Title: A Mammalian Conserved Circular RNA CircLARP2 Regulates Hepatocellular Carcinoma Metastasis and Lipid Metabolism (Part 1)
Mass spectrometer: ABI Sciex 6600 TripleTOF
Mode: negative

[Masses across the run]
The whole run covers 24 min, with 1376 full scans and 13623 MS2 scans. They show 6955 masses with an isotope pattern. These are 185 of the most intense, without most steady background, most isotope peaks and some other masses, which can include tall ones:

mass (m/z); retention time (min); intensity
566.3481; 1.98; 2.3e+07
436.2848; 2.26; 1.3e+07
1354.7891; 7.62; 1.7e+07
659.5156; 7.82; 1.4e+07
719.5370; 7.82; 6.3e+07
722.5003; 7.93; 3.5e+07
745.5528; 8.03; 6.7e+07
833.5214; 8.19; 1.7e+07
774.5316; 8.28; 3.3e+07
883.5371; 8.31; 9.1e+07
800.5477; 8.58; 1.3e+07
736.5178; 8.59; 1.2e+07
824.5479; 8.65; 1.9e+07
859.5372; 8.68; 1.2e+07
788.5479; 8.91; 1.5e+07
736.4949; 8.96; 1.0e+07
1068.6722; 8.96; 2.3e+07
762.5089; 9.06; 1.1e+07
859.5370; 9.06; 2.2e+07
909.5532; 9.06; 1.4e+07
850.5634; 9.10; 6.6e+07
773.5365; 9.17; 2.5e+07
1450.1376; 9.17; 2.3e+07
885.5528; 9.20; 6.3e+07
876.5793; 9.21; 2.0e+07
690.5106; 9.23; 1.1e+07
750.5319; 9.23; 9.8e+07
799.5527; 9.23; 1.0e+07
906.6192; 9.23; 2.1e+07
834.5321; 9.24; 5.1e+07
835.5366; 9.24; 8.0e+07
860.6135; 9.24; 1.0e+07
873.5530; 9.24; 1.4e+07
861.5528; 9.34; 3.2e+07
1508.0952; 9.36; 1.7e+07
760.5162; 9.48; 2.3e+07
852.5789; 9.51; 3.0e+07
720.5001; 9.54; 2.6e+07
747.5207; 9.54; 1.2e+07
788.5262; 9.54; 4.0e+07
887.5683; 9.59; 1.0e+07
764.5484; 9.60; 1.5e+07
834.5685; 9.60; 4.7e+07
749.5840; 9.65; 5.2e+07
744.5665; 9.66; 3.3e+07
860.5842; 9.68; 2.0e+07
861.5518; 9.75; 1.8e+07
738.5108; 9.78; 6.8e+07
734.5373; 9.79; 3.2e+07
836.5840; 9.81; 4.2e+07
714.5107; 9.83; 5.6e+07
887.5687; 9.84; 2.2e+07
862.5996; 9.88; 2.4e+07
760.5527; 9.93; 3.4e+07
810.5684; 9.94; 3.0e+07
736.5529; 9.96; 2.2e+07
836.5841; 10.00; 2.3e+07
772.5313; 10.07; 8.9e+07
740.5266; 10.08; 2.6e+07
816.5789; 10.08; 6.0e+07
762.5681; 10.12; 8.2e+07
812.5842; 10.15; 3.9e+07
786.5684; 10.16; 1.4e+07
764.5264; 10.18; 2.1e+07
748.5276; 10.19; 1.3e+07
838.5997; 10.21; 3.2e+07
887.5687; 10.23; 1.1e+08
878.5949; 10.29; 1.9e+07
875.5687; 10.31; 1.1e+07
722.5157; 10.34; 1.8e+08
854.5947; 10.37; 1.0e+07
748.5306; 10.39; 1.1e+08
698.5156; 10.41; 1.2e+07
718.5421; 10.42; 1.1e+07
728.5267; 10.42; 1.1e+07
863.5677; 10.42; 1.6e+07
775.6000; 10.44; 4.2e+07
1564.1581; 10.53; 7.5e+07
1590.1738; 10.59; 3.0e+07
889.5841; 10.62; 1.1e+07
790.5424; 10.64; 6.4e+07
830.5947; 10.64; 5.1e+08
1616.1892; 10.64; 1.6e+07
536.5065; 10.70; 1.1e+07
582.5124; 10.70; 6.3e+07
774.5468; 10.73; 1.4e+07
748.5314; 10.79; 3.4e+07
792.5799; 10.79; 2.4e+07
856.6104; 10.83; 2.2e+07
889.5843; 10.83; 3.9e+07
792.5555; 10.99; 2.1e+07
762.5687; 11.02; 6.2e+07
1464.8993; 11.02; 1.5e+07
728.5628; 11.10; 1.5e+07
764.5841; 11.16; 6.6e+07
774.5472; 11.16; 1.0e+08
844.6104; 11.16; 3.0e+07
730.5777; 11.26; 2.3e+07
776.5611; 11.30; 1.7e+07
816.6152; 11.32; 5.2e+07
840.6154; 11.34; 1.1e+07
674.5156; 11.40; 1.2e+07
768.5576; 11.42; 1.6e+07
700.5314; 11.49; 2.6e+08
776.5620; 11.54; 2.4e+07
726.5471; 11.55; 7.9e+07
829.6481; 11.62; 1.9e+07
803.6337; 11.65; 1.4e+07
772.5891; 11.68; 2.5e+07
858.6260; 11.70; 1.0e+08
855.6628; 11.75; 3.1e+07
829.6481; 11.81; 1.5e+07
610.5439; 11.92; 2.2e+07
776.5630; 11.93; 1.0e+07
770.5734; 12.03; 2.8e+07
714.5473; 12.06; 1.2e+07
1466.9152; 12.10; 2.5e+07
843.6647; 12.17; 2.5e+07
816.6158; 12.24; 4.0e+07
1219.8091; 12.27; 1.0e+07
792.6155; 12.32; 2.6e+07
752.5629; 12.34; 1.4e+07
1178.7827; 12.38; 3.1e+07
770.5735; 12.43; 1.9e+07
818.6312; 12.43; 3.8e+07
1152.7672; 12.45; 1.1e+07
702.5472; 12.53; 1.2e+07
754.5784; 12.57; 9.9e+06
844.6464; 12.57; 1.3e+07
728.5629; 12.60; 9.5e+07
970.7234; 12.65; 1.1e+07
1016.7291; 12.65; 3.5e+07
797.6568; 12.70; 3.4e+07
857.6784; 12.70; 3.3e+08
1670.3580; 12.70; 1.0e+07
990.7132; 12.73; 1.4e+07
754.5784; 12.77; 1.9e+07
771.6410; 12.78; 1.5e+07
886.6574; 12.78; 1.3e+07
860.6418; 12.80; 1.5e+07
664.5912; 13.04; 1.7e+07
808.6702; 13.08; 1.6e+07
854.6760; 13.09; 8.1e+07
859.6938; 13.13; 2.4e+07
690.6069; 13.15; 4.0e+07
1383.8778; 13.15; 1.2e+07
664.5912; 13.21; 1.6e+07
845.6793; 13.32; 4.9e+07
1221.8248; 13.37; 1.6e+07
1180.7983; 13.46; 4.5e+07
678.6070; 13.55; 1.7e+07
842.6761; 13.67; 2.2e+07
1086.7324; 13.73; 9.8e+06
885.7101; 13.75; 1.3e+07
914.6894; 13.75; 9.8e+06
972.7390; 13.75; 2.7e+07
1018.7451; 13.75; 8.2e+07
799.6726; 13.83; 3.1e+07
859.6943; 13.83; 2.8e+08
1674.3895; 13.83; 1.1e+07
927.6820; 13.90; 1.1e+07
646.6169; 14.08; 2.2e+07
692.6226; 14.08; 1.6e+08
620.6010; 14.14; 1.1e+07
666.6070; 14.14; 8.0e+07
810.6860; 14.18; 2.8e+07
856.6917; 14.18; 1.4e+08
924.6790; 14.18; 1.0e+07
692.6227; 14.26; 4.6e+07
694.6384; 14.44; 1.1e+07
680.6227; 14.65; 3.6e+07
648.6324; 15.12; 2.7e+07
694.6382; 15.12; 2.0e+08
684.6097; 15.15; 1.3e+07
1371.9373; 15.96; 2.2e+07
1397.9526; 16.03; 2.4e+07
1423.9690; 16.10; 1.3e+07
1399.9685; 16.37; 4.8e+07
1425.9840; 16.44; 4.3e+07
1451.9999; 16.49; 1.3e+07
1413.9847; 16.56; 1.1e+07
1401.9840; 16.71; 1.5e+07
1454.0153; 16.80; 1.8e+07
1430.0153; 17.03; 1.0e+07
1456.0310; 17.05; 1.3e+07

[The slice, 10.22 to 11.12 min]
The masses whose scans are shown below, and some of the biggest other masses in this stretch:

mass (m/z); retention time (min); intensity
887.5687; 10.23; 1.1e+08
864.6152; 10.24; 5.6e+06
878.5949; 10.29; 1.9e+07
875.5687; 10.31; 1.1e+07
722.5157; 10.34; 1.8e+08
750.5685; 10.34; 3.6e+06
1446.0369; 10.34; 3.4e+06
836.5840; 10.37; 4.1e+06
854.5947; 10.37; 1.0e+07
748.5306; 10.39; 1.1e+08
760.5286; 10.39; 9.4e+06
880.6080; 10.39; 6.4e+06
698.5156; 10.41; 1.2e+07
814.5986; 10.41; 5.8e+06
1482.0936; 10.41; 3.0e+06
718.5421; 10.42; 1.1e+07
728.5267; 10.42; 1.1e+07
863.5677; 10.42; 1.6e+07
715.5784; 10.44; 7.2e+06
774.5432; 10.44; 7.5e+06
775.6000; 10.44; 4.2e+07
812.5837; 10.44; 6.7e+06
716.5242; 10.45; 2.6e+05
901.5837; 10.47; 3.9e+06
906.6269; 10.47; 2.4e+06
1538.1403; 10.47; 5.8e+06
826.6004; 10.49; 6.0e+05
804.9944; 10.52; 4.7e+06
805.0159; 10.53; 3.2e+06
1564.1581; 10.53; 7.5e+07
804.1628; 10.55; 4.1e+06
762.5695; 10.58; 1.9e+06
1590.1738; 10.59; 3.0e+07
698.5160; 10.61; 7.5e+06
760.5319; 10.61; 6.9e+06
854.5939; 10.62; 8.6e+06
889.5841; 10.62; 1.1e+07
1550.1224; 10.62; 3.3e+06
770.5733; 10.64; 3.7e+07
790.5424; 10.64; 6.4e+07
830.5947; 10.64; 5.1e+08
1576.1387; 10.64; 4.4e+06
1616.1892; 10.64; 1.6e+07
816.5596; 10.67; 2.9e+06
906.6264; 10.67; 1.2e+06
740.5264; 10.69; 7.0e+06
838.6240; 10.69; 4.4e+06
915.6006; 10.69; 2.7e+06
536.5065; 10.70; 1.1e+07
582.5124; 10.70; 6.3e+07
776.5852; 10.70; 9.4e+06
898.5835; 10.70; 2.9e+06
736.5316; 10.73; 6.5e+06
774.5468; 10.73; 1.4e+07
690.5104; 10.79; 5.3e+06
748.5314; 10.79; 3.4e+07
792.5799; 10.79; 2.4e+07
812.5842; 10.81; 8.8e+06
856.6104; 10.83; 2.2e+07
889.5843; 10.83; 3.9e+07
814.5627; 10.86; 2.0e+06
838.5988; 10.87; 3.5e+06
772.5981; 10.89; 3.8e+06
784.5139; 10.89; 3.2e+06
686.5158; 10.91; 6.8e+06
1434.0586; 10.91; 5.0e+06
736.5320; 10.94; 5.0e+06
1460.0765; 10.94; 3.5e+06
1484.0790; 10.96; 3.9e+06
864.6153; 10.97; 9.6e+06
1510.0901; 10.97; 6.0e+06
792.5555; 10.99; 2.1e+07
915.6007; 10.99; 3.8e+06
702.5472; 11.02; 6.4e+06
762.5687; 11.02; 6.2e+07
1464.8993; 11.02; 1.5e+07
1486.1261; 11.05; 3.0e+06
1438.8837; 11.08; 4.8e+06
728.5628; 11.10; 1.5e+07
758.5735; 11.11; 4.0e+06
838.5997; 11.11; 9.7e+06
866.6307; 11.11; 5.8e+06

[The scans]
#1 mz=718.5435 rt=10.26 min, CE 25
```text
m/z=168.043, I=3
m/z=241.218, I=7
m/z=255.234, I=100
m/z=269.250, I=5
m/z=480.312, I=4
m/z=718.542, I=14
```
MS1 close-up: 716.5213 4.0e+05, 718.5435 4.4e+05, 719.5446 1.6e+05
Assigned ions: 269.250 C17H33O2-, 255.234 C16H31O2-, 241.218 C15H29O2-. Likely the lipid PE 34:0 (C39H78NO8P, [M-H]-).

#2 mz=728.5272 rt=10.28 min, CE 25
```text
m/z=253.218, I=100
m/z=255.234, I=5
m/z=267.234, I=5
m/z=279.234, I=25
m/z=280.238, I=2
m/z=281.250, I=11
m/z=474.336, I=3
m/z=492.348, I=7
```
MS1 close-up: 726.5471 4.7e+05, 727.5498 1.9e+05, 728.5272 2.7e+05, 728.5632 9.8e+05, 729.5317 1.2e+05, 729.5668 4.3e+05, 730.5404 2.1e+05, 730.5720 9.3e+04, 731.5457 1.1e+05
Assigned product ions: 281.250 C18H33O2-, 279.234 C18H31O2-, 253.218 C16H29O2-. Ion C40H75NO8P-, likely [M-H]- of C40H76NO8P; structure open. Class: Glycerophospholipids. The spectrum may be mixed.

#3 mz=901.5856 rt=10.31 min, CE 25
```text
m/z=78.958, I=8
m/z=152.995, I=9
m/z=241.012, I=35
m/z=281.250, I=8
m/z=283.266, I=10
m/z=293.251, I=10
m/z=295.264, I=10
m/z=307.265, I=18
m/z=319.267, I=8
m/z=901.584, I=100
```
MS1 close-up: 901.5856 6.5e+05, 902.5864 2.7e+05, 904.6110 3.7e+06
Fragment formulas: 307.265 C20H35O2-, 241.012 C6H10O8P-. Fragments are those of a phosphatidylinositol. Mass fits PI 39:3, C48H87O13P, as [M-H]-.

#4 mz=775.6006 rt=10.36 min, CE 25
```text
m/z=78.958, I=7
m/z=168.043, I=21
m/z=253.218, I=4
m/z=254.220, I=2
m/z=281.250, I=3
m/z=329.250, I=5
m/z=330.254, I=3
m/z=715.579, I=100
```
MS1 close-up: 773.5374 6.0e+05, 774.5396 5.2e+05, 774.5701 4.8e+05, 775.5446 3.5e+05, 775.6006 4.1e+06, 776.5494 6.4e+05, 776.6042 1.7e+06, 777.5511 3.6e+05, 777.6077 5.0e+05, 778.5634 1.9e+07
Fragment formulas: 715.579 C40H80N2O6P-, 329.250 C22H33O2-, 168.043 C4H11NO4P-. sphingomyelin; SM 36:1;O2; C41H83N2O6P; [M+HCOO]-.

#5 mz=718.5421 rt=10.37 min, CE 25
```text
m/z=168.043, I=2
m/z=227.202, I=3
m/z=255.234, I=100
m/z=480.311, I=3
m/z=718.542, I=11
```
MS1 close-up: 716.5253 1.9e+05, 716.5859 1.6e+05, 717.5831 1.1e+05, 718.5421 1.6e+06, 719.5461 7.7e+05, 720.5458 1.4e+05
The ion is C39H77NO8P-. Class: Glycerophospholipids.

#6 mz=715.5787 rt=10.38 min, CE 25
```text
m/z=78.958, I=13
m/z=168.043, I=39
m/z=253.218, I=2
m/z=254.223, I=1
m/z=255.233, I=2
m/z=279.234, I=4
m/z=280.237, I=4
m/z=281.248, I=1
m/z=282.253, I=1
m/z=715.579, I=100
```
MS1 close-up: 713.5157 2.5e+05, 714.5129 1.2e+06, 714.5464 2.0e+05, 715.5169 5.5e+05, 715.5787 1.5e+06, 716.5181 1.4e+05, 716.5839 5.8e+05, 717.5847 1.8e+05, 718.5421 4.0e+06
Comes out with scan 4, whose fragments include this mass, so it may be a piece formed before the scan. From this scan alone: Fragments: 279.234 C18H31O2-, 168.043 C4H11NO4P-. Ion C40H80N2O6P-, likely [M-H]- of C40H81N2O6P; structure open.

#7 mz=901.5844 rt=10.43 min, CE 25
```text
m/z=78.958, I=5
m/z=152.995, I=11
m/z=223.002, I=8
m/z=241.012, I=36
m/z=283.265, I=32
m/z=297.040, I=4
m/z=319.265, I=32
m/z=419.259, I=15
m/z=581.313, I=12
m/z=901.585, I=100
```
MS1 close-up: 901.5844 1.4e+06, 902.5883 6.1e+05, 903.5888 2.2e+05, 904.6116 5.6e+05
Assigned product ions: 419.259 C21H40O6P-, 319.265 C21H35O2-, 283.265 C18H35O2-, 241.012 C6H10O8P-. The fragments point to phosphatidylinositol: PI 18:0_21:3, C48H87O13P, [M-H]-.

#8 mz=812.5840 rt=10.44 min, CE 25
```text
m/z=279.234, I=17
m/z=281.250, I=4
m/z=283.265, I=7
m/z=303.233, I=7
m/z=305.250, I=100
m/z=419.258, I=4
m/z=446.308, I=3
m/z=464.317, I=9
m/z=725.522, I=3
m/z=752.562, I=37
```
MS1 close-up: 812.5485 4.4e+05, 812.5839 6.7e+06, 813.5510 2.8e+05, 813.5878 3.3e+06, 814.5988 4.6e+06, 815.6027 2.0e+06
Assigned product ions: 752.562 C43H79NO7P-, 305.250 C20H33O2-, 279.234 C18H31O2-. Ion C45H83NO9P-, likely [M+HCOO]- of C44H82NO7P; structure open. Class: Glycerophospholipids.

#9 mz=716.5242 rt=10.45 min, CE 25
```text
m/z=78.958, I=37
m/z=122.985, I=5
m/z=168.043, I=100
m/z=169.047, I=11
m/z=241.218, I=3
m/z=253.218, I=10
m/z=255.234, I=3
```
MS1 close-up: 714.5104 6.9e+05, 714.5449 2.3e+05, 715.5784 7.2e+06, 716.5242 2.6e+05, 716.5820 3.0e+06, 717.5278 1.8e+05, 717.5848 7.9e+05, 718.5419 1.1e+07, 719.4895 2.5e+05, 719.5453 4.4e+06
Fragments: 253.218 C16H29O2-, 168.043 C4H11NO4P-, 122.985 C2H4O4P-. Likely the lipid PE 34:1 (C39H76NO8P, [M-H]-). The spectrum may be mixed.

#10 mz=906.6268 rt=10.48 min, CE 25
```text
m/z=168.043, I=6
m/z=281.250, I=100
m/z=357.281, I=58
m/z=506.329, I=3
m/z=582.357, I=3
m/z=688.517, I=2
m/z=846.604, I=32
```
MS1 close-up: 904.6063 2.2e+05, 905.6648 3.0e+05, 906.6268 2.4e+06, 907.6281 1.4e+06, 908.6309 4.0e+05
Peaks explained: 357.281 C24H37O2-, 281.250 C18H33O2-. Fragments are those of a phosphatidylcholine. Mass fits PC 18:1_24:5, C50H88NO8P, as [M+HCOO]-.

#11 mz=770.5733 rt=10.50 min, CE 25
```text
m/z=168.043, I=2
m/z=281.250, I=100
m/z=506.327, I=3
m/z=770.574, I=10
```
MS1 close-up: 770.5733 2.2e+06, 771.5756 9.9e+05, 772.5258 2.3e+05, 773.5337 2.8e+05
Ion C43H81NO8P-, likely [M-H]- of C43H82NO8P; structure open. Class: Glycerophospholipids.
Ranked candidates for C43H82NO8P [M-H]-: PE-NMe2(18:1(11Z)/18:1(9Z)), CCCCCCC=CCCCCCCCCCC(=O)OCC(COP(=O)(O)OCCN(C)C)OC(=O)CCCCCCCC=CCCCCCCCC: 11%; none of these: 89%

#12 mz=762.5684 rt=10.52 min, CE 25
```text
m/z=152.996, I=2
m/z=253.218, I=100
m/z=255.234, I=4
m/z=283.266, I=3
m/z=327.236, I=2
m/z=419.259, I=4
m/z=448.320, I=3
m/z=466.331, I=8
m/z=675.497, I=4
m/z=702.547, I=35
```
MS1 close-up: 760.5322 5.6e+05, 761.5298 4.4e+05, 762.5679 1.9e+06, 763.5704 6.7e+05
Mass differences fit C2H4O2 to 702.547. Peaks explained: 702.547 C39H77NO7P-, 466.331 C23H49NO6P-, 253.218 C16H29O2-. Tentatively the lipid PC O-32:1 (C40H80NO7P, [M+HCOO]-).

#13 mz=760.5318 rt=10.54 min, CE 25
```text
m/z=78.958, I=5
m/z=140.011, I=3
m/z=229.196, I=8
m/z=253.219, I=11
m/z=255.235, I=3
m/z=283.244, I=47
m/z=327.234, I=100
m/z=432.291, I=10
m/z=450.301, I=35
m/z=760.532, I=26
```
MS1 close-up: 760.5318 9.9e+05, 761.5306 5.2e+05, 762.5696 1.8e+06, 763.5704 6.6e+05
Fragments: 450.301 C22H45NO6P-, 432.291 C22H43NO5P-, 327.234 C22H31O2-, 283.244 C21H31-, 253.219 C16H29O2-, 229.196 C17H25-. Ion C44H75NO7P-, likely [M-H]- of C44H76NO7P; structure open. Class: Glycerophospholipids.

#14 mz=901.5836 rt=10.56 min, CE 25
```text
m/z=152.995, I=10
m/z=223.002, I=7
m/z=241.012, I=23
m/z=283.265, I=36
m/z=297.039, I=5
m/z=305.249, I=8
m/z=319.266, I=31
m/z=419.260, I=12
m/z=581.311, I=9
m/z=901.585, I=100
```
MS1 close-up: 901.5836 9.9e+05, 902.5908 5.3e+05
Assigned product ions: 581.311 C27H50O11P-, 419.260 C28H35O3-, 319.266 C21H35O2-, 305.249 C20H33O2-, 283.265 C18H35O2-, 223.002 C6H8O7P-. Level 3: PI 18:0_21:3 | C48H87O13P | [M-H]-.

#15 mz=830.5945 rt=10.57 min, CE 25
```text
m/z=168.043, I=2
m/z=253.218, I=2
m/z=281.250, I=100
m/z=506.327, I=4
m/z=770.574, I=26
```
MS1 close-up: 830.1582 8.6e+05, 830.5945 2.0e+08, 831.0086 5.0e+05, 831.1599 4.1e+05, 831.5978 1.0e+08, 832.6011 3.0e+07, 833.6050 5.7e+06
Assigned product ions: 770.574 C43H81NO8P-, 506.327 C25H49NO7P-, 281.250 C18H33O2-. phosphatidylcholine; PC 18:1_18:1; C44H84NO8P; [M+HCOO]-.

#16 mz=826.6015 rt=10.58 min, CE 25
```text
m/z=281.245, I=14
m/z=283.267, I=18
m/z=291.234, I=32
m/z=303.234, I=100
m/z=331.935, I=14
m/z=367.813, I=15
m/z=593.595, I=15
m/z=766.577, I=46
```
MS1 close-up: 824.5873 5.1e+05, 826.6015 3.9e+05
Ion C46H85NO9P-, likely [M+HCOO]- of C45H84NO7P; structure open. Class: Glycerophospholipids. This scan alone may not settle the call.

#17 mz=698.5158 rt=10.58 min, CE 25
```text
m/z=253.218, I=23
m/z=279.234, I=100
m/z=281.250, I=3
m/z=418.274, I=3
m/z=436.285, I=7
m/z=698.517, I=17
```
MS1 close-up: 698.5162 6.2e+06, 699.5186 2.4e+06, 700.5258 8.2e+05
Assigned ions: 279.234 C18H31O2-, 253.218 C16H29O2-. The ion is C39H73NO7P-. Class: Glycerophospholipids.

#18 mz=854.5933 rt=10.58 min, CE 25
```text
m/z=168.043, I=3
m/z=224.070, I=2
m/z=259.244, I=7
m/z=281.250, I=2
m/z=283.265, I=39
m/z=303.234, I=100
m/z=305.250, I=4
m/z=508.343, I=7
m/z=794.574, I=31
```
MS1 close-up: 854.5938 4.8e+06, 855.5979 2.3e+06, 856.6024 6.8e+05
Fragment formulas: 303.234 C20H31O2-, 283.265 C18H35O2-. Lipid: PC 18:0_20:4 (C46H84NO8P, [M+HCOO]-). Chain lengths come from the fragments; sn-positions and double-bond positions are open.

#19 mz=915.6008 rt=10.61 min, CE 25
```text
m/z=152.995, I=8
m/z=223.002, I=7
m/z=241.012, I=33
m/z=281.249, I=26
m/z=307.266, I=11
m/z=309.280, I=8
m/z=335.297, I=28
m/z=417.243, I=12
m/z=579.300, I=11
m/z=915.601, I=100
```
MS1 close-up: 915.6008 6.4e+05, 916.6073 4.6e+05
Fragment formulas: 335.297 C22H39O2-, 281.249 C18H33O2-, 241.012 C6H10O8P-. Level 3: PI 18:1_22:2 | C49H89O13P | [M-H]-.

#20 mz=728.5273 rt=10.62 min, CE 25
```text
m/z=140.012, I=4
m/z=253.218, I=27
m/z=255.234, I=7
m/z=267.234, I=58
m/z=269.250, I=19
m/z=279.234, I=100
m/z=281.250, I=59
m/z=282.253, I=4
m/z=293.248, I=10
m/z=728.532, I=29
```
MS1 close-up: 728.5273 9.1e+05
Peaks explained: 281.250 C18H33O2-, 279.234 C18H31O2-, 267.234 C17H31O2-, 253.218 C16H29O2-. Fragments are those of a phosphatidylethanolamine. Mass fits PE 17:1_18:1, C40H76NO8P, as [M-H]-. Chain lengths come from the fragments; sn-positions and double-bond positions are open.

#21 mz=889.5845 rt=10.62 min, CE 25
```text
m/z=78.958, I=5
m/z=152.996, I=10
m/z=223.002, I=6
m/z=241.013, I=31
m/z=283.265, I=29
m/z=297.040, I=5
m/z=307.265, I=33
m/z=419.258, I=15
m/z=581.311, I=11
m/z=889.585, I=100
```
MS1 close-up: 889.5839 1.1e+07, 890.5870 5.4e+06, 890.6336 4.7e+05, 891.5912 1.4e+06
Assigned ions: 419.258 C21H40O6P-, 307.265 C20H35O2-, 283.265 C18H35O2-, 241.013 C6H10O8P-. PI 18:0_20:2, C47H87O13P, [M-H]-; phosphatidylinositol by its class-specific fragments. Double-bond positions are not determined.

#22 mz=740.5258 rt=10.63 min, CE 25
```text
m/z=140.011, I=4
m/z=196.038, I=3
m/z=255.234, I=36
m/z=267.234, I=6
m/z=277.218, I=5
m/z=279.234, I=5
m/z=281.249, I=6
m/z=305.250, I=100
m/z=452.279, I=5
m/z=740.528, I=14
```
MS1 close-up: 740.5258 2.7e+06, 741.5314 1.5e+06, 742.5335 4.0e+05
Assigned product ions: 305.250 C20H33O2-, 281.249 C18H33O2-, 267.234 C17H31O2-, 255.234 C16H31O2-. Level 3: PE 16:0_20:3 | C41H76NO8P | [M-H]-.

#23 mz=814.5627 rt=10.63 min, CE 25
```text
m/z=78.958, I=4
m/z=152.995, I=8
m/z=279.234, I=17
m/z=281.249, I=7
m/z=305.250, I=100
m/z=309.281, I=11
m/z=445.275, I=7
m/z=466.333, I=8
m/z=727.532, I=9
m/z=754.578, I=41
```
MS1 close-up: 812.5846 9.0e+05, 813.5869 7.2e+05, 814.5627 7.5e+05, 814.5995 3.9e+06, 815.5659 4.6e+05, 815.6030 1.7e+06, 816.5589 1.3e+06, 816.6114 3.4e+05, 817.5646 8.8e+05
Fragments: 727.532 C41H76O8P-, 466.333 C23H49NO6P-, 309.281 C20H37O2-, 305.250 C20H33O2-, 279.234 C18H31O2-, 152.995 C3H6O5P-. [M-H]- of PS 38:2, C44H82NO10P.

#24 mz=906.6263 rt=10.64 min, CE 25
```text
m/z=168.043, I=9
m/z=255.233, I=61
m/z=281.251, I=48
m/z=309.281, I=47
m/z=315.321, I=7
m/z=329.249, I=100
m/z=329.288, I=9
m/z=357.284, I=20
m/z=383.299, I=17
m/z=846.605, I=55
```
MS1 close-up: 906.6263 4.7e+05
Fragment formulas: 846.605 C49H85NO8P-, 329.249 C22H33O2-, 309.281 C20H37O2-, 255.233 C16H31O2-, 168.043 C4H11NO4P-. [M+HCOO]- of PC 42:6, C50H88NO8P (rule-based lipid annotation). Only the total of carbons and double bonds is known.

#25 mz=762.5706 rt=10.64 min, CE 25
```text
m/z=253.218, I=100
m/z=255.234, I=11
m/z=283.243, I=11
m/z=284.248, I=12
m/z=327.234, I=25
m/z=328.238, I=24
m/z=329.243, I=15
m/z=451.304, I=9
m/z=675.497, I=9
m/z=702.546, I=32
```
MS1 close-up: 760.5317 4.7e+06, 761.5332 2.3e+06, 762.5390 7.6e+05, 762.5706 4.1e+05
The ion is C41H81NO9P-. Class: Glycerophospholipids.

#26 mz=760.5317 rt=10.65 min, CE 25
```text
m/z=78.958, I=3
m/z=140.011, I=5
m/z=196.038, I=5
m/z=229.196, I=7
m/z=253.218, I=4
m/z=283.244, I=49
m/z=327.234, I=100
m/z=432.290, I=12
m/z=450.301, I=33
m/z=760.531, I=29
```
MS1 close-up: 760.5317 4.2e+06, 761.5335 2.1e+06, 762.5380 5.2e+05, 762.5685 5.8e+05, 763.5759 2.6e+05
Peaks explained: 327.234 C22H31O2-, 283.244 C21H31-. Ion C44H75NO7P-, likely [M-H]- of C44H76NO7P; structure open.

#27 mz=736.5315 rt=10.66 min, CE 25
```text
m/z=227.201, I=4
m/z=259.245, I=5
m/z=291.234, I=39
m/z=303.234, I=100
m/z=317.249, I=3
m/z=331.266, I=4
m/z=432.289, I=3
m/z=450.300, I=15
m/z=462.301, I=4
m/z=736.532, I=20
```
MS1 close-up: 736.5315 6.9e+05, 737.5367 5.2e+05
Fragment formulas: 450.300 C22H45NO6P-, 303.234 C20H31O2-, 291.234 C19H31O2-, 259.245 C19H31-. Best ion formula, uncertain: C42H75NO7P-.

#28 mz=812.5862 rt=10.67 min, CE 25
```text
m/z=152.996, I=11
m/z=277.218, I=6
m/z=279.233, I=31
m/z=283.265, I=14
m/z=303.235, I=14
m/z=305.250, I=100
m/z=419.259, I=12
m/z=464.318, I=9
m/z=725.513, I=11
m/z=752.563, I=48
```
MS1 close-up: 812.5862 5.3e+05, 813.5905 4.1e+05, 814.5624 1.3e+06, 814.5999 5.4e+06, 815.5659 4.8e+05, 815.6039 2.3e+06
Fragments: 752.563 C43H79NO7P-, 305.250 C20H33O2-, 303.235 C20H31O2-, 279.233 C18H31O2-. Ion C45H83NO9P-, likely [M+HCOO]- of C44H82NO7P; structure open.

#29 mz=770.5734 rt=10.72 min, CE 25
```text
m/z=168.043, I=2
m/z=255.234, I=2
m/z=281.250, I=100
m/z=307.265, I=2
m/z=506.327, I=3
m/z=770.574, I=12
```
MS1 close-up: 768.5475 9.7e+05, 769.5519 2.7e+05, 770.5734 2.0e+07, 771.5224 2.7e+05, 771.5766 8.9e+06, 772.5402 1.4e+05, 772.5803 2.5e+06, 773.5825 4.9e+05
Elutes with scan 15, whose fragments include this mass, so it may be a piece formed before the scan. From this scan alone: Ion C43H81NO8P-, likely [M-H]- of C43H82NO8P; structure open.
Ranked candidates for C43H82NO8P [M-H]-: PE-NMe2(18:1(11Z)/18:1(9Z)), CCCCCCC=CCCCCCCCCCC(=O)OCC(COP(=O)(O)OCCN(C)C)OC(=O)CCCCCCCC=CCCCCCCCC: 11%; none of these: 89%

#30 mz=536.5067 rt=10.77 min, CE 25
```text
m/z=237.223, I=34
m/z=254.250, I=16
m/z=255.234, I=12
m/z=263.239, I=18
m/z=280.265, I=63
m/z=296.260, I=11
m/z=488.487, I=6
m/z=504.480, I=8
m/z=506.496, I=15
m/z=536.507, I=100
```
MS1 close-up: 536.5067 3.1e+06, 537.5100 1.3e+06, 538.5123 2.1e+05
Fragments: 280.265 C18H34NO-, 237.223 C16H29O-. Cer 34:1;O2, C34H67NO3, [M-H]- (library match).

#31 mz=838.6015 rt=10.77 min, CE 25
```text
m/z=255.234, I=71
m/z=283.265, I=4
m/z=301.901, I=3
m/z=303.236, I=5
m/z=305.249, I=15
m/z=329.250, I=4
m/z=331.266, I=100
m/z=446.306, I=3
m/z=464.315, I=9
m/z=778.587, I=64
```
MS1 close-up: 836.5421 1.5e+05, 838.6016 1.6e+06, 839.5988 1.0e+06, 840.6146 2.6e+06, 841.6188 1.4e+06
Assigned ions: 331.266 C22H35O2-, 255.234 C16H31O2-. Ion C47H85NO9P-, likely [M+HCOO]- of C46H84NO7P; structure open.

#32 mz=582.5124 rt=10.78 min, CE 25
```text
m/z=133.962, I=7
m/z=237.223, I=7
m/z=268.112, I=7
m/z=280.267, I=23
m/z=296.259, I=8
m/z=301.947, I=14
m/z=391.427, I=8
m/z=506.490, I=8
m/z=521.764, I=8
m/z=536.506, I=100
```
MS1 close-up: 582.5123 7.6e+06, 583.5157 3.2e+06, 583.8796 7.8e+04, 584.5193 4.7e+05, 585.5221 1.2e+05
Comes out with scan 30, and the two masses fit one molecule, C34H67NO3, as [M-H]- there and [M+HCOO]- here. So this ion is probably C35H68NO5-.

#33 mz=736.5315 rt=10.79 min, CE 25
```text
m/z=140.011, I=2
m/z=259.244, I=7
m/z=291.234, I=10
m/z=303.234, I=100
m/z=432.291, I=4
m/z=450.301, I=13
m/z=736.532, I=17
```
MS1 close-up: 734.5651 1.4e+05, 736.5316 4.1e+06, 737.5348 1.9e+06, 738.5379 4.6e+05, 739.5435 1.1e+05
Fragments: 450.301 C22H45NO6P-, 303.234 C20H31O2-, 291.234 C19H31O2-, 259.244 C19H31-. Best ion formula, uncertain: C42H75NO7P-.

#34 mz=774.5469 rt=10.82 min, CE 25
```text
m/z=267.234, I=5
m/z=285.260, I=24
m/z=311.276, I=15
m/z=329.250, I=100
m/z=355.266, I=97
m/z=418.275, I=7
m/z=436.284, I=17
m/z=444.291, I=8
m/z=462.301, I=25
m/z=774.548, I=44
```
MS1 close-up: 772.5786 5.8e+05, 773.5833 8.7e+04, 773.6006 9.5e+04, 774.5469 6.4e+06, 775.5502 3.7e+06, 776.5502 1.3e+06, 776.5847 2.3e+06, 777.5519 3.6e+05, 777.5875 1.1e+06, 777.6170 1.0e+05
Peaks explained: 462.301 C23H45NO6P-, 355.266 C24H35O2-, 329.250 C22H33O2-. Ion C45H77NO7P-, likely [M-H]- of C45H78NO7P; structure open. Class: Glycerophospholipids.

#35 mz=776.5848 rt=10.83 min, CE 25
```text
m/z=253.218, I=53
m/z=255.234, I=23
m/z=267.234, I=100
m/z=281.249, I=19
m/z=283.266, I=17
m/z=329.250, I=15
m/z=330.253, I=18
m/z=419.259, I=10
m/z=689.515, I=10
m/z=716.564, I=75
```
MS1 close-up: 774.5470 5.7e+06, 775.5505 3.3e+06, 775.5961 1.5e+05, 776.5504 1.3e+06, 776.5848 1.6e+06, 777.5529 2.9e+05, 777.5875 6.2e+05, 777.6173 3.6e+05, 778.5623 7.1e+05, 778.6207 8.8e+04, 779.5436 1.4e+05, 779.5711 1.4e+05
Mass differences fit C2H4O2 to 716.564. Peaks explained: 716.564 C40H79NO7P-, 283.266 C18H35O2-, 281.249 C18H33O2-, 267.234 C17H31O2-, 255.234 C16H31O2-, 253.218 C16H29O2-. Tentatively the lipid PC O-33:1 (C41H82NO7P, [M+HCOO]-).

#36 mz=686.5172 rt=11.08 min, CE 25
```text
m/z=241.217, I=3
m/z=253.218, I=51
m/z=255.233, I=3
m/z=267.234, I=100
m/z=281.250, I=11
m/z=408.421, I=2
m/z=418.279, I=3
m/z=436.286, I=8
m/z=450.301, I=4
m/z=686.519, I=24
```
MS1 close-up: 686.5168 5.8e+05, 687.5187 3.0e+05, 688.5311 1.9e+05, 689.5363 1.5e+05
Fragments: 436.286 C21H43NO6P-, 281.250 C18H33O2-, 267.234 C17H31O2-, 253.218 C16H29O2-. Ion C38H73NO7P-, likely [M-H]- of C38H74NO7P; structure open.

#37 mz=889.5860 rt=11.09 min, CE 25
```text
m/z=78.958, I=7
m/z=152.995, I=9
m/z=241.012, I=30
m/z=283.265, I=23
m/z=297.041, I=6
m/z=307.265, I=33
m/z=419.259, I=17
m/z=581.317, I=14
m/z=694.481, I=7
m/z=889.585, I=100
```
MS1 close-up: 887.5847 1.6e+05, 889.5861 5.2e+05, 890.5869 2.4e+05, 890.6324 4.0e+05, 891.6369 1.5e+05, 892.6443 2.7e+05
Assigned product ions: 419.259 C28H35O3-, 307.265 C20H35O2-, 283.265 C18H35O2-, 241.012 C6H10O8P-. phosphatidylinositol; PI 18:0_20:2; C47H87O13P; [M-H]-.

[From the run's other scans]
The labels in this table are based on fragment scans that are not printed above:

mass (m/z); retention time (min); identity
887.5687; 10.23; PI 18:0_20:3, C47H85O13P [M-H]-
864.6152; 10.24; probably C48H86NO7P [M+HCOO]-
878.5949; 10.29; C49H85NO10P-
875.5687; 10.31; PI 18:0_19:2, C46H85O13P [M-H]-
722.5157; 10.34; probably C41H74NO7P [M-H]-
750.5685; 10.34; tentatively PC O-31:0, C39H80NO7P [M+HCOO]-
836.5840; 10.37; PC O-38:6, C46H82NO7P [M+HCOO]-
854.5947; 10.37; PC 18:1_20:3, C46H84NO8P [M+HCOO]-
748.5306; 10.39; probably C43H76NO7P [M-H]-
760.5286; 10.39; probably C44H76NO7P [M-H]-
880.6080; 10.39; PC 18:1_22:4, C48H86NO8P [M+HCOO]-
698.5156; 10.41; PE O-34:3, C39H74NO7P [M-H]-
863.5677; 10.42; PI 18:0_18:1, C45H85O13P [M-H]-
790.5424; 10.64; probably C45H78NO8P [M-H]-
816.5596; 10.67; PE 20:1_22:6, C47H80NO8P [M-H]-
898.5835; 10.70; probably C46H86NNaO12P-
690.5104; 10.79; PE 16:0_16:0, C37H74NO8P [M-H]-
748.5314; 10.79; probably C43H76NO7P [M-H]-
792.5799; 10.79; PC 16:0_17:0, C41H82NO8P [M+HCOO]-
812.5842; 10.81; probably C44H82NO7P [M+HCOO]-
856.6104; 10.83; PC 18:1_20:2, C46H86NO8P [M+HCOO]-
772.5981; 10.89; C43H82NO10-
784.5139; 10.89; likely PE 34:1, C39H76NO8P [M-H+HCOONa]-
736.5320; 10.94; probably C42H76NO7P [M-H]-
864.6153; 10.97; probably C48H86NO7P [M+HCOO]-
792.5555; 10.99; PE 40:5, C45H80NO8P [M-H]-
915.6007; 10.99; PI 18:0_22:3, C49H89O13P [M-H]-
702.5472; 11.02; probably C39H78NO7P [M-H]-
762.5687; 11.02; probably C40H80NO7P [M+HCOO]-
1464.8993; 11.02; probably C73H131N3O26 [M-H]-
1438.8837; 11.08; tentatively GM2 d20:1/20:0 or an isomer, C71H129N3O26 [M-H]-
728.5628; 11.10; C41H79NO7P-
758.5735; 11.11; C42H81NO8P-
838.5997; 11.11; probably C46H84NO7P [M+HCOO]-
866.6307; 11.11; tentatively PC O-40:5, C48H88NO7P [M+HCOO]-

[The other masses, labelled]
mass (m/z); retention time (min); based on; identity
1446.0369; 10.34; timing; probably [2M-H]- of the molecule that gives 722.5157 (C41H74NO7P)
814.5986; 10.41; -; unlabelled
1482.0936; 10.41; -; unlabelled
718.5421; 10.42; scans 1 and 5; likely PE 34:0, C39H78NO8P [M-H]-
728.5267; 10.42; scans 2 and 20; PE 17:1_18:1, C40H76NO8P [M-H]-
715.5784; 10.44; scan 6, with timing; C40H80N2O6P-, probably an in-source fragment of the molecule that gives 775.6000 (SM 36:1;O2)
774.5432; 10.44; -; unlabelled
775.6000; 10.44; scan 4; SM 36:1;O2, C41H83N2O6P [M+HCOO]-
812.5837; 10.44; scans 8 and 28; probably C44H82NO7P [M+HCOO]-
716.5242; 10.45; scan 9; likely PE 34:1, C39H76NO8P [M-H]- (the spectrum may be mixed)
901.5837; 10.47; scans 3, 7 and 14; PI 39:3, C48H87O13P [M-H]-
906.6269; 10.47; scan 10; PC 18:1_24:5, C50H88NO8P [M+HCOO]-
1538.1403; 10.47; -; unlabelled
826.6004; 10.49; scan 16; probably C45H84NO7P [M+HCOO]-
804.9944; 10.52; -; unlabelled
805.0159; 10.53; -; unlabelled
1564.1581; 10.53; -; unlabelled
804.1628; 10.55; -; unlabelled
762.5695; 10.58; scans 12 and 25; tentatively PC O-32:1, C40H80NO7P [M+HCOO]-
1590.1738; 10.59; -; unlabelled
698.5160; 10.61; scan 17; C39H73NO7P-
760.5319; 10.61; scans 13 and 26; probably C44H76NO7P [M-H]-
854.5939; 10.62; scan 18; PC 18:0_20:4, C46H84NO8P [M+HCOO]-
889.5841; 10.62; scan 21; PI 18:0_20:2, C47H87O13P [M-H]-
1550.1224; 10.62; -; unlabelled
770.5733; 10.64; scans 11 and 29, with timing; C43H81NO8P-, probably an in-source fragment of the molecule that gives 830.5947 (PC 18:1_18:1)
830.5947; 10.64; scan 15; PC 18:1_18:1, C44H84NO8P [M+HCOO]-
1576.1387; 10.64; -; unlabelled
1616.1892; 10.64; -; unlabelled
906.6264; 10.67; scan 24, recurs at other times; PC 42:6, C50H88NO8P [M+HCOO]- (perhaps background, or a peak's tail)
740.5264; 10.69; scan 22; PE 16:0_20:3, C41H76NO8P [M-H]-
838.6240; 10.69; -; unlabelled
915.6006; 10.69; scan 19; PI 18:1_22:2, C49H89O13P [M-H]-
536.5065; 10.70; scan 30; putatively Cer 34:1;O2, C34H67NO3 [M-H]-
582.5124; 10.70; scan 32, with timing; probably [M+HCOO]- of the molecule that gives 536.5065 (putatively Cer 34:1;O2)
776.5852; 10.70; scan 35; tentatively PC O-33:1, C41H82NO7P [M+HCOO]-
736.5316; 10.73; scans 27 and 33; tentatively C42H75NO7P-
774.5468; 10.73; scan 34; probably C45H78NO7P [M-H]-
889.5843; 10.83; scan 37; PI 18:0_20:2, C47H87O13P [M-H]-
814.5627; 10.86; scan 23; PS 38:2, C44H82NO10P [M-H]-
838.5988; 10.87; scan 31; probably C46H84NO7P [M+HCOO]-
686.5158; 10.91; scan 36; probably C38H74NO7P [M-H]-
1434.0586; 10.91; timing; probably [2M-H]- of the molecule that gives 784.5139 (likely PE 34:1)
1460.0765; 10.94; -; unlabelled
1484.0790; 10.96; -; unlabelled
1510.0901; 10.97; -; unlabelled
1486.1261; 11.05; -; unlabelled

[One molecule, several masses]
- At 10.34 min, 2 masses probably come from one molecule, C41H74NO7P: 722.5157 [M-H]- and 1446.0369 [2M-H]-.
- At 10.44 min, 2 masses probably come from one molecule, SM 36:1;O2 (C41H83N2O6P): 775.6000 [M+HCOO]- and 715.5784 fragment.
- At 10.64 min, 2 masses probably come from one molecule, PC 18:1_18:1 (C44H84NO8P): 830.5947 [M+HCOO]- and 770.5733 fragment.
- At 10.70 min, 2 masses probably come from one molecule, putatively Cer 34:1;O2 (C34H67NO3): 536.5065 [M-H]- and 582.5124 [M+HCOO]-.
- At 10.89 min, 2 masses probably come from one molecule, likely PE 34:1 (C39H76NO8P): 784.5139 [M-H+HCOONa]- and 1434.0586 [2M-H]-.